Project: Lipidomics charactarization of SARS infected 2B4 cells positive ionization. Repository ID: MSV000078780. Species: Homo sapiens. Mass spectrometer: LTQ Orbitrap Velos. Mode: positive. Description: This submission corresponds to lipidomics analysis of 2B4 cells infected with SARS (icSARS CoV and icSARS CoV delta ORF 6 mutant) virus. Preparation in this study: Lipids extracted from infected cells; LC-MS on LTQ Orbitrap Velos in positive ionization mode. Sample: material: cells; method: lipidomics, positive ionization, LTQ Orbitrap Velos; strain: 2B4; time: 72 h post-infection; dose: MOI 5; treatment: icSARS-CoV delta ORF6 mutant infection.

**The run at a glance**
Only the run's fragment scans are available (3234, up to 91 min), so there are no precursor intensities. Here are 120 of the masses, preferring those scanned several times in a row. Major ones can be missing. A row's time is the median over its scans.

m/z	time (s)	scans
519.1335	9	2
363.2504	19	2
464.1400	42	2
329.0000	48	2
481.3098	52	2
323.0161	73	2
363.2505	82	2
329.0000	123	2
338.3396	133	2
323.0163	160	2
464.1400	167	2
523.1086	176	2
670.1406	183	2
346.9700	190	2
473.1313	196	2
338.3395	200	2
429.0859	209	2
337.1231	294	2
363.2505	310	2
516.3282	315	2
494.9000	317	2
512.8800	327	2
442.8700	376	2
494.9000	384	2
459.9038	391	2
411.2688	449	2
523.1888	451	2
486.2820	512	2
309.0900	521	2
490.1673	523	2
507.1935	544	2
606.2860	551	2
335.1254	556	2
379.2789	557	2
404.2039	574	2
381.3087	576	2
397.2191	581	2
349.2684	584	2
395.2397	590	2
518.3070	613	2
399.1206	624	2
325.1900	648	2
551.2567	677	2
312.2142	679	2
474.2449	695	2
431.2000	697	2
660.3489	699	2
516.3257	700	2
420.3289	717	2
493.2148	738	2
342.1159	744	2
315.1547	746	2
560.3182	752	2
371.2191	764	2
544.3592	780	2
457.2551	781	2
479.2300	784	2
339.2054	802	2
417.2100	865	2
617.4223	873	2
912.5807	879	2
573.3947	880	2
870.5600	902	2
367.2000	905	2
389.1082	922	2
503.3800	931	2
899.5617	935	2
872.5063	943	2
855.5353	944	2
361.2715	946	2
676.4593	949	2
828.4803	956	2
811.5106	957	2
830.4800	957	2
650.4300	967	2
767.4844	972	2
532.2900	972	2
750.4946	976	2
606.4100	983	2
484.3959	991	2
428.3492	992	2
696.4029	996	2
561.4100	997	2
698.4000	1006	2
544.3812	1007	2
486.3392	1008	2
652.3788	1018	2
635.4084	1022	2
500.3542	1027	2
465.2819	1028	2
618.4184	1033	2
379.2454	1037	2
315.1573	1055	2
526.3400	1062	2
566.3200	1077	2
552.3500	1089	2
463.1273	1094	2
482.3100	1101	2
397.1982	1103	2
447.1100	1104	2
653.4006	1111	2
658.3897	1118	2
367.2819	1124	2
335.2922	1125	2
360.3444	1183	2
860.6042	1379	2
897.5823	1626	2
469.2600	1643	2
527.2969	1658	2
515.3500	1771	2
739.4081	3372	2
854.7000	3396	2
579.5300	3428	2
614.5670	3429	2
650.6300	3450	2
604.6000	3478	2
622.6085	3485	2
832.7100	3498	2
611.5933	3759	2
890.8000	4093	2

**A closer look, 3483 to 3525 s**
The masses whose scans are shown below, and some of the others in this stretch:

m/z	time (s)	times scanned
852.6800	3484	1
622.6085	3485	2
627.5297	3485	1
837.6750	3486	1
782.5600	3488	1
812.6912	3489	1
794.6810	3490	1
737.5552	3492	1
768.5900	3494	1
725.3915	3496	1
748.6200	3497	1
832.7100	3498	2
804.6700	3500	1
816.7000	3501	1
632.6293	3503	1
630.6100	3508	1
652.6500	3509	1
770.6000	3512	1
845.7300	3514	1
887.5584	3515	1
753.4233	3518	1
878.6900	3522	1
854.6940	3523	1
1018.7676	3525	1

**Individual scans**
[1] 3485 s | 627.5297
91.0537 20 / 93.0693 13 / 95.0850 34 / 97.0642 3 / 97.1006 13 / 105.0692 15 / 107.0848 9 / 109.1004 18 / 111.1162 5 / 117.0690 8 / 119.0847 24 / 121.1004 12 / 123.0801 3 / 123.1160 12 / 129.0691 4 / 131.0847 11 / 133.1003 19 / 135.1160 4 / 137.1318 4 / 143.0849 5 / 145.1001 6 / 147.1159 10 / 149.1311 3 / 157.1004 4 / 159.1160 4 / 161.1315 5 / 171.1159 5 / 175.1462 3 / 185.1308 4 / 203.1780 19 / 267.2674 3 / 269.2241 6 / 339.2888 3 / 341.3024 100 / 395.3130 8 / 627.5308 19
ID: Likely formula C41H72O5 ([M+H-H2O]+, ion C41H71O4+).
Fragment ions: 91.0537 C7H7+; 93.0693 C7H9+; 95.0850 C7H11+; 97.1006 C7H13+; 105.0692 C8H9+; 107.0848 C8H11+; 109.1004 C8H13+; 111.1162 C8H15+; 117.0690 C9H9+; 119.0847 C9H11+; 121.1004 C9H13+; 123.1160 C9H15+; 129.0691 C10H9+; 131.0847 C10H11+; 133.1003 C10H13+; 135.1160 C10H15+; 143.0849 C11H11+; 145.1001 C11H13+; 147.1159 C11H15+; 161.1315 C12H17+; 171.1159 C13H15+; 203.1780 C15H23+; 269.2241 C20H29+; 341.3024 C21H41O3+; 395.3130 C24H43O4+; 627.5308 C41H71O4+ precursor

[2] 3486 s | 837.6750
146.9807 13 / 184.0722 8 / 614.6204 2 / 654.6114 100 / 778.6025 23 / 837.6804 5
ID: Probably SM 42:1;O2, C47H95N2O6P, as [M+Na]+. This scan alone may not settle the call.
Fragment ions: 778.6025 C44H86NNaO6P+ loss of C3H9N; 837.6804 C47H95N2NaO6P+ precursor

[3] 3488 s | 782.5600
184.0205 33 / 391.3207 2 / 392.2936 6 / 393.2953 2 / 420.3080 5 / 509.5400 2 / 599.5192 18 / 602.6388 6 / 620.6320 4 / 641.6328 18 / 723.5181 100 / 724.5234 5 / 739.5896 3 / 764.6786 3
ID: Tentative composition C42H82NNaO8P+. This scan alone may not settle the call.
Fragment ions: 184.0205 C5H7NNaO5+

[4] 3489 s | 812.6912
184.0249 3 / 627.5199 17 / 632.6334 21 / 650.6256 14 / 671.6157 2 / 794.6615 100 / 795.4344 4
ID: Probably HexCer 42:0;O3, C48H95NO9, as [M+H-H2O]+. This scan alone may not settle the call.
Fragment ions: 627.5199 C37H71O7+; 632.6334 C42H82NO2+; 650.6256 C45H80NO+

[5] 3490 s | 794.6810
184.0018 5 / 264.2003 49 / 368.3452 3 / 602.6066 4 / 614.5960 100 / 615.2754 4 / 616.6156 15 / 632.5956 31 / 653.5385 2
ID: Likely formula C48H93NO8 ([M+H-H2O]+, ion C48H92NO7+). This scan alone may not settle the call.
Fragment ions: 632.5956 C41H78NO3+

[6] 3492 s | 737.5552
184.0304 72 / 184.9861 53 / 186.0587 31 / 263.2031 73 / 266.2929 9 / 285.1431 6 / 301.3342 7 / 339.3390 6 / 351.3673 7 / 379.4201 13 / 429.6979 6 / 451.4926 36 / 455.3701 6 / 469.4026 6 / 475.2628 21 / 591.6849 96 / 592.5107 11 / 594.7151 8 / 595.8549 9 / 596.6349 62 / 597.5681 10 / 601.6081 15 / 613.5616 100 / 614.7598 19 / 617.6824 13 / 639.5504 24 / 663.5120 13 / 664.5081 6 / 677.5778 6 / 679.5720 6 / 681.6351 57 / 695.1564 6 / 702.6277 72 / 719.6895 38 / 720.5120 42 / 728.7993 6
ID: Tentative composition C42H78N2O6P+. This scan alone may not settle the call.

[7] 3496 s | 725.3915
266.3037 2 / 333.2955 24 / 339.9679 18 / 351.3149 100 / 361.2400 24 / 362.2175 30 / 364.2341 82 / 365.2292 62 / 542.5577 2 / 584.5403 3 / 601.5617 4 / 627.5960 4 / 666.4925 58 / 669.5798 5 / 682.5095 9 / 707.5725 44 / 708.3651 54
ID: Neutral losses: NH3 to 708.3651. Tentative formulas, best first: C47H53N2O5+ 0.23. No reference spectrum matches.

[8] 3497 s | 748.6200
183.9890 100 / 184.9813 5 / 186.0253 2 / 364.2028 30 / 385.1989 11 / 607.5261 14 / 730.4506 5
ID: Tentative composition C42H87NO7P+. This scan alone may not settle the call.

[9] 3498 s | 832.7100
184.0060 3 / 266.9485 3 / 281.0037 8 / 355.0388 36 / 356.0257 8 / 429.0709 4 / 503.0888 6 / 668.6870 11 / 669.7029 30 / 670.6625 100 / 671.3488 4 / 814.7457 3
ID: Probably HexCer 42:0;O3, C48H95NO9, as [M+H]+. What was isolated is the M+2 isotope of that ion.

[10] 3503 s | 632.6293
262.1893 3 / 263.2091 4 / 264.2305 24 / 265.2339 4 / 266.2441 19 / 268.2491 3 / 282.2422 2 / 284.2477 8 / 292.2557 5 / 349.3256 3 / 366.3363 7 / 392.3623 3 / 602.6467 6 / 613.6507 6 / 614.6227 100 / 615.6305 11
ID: Tentative composition C42H82NO2+.
Fragment ions: 264.2305 C17H30NO+; 266.2441 C17H32NO+; 366.3363 C23H44NO2+; 614.6227 C42H80NO+ loss of H2O

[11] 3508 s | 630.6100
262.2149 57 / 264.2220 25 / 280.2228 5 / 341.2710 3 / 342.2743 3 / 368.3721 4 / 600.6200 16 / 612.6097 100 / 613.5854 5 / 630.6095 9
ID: Tentatively the lipid Cer 42:2;O2 (C42H81NO3, [M+H-H2O]+). This scan alone may not settle the call.
Fragment ions: 262.2149 C17H28NO+; 280.2228 C17H30NO2+; 612.6097 C42H78NO+ loss of H2O; 613.5854 C42H77O2+ loss of NH3; 630.6095 C42H80NO2+ precursor

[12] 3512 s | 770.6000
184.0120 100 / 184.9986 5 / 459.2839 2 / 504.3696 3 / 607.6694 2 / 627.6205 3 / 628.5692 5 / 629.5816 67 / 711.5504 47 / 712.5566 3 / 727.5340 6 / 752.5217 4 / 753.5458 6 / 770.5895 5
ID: Tentative composition C44H85NO7P+. This scan alone may not settle the call.
Fragment ions: 184.9986 C7H6O4P+; 629.5816 C42H77O3+

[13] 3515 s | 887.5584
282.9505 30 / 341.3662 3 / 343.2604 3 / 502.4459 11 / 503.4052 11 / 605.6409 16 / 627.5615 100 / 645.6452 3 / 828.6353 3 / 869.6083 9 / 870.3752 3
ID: Tentative composition C47H84O13P+. Another ion of the same compound would help confirm this.
Fragment ions: 282.9505 C6H4O11P+; 503.4052 C32H55O4+

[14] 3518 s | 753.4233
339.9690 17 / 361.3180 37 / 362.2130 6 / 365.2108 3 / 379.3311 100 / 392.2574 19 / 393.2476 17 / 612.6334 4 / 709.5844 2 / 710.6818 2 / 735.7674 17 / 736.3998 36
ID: Neutral losses: NH3 to 736.3998. Tentative formulas, best first: C37H61N4O12+ 0.33; C40H62N2NaO10+ 0.22. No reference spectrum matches.

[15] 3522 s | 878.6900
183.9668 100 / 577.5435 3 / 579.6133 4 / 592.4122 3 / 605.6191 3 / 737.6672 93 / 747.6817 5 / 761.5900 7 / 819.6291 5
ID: Tentative composition C52H97NO7P+. This scan alone may not settle the call.

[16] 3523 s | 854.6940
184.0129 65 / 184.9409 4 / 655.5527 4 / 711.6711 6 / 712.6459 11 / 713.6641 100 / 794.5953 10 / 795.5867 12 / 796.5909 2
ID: Tentative composition C50H97NO7P+. This scan alone may not settle the call.

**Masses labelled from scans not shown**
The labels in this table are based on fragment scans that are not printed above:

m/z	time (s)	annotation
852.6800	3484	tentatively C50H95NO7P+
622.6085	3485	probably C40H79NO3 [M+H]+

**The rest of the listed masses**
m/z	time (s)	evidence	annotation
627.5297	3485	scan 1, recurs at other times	probably C41H72O5 [M+H-H2O]+ (perhaps background, or a peak's tail)
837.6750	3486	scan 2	likely SM 42:1;O2, C47H95N2O6P [M+Na]+
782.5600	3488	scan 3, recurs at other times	tentatively C42H82NNaO8P+ (perhaps background, or a peak's tail)
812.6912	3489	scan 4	likely HexCer 42:0;O3, C48H95NO9 [M+H-H2O]+
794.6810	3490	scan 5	probably C48H93NO8 [M+H-H2O]+
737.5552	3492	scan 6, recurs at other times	tentatively C42H78N2O6P+ (perhaps background, or a peak's tail)
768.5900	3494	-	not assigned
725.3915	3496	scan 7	not assigned
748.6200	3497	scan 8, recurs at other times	tentatively C42H87NO7P+ (perhaps background, or a peak's tail)
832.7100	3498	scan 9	perhaps an isotope peak of C48H96NO9+
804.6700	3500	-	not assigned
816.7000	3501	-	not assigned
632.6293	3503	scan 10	tentatively C42H82NO2+
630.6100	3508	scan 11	tentatively Cer 42:2;O2, C42H81NO3 [M+H-H2O]+
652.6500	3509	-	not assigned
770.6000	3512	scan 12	tentatively C44H85NO7P+
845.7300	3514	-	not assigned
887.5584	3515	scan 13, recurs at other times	tentatively C47H84O13P+ (perhaps background, or a peak's tail)
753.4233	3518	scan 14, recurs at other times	not assigned (perhaps background, or a peak's tail)
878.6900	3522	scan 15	tentatively C52H97NO7P+
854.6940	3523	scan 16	tentatively C50H97NO7P+
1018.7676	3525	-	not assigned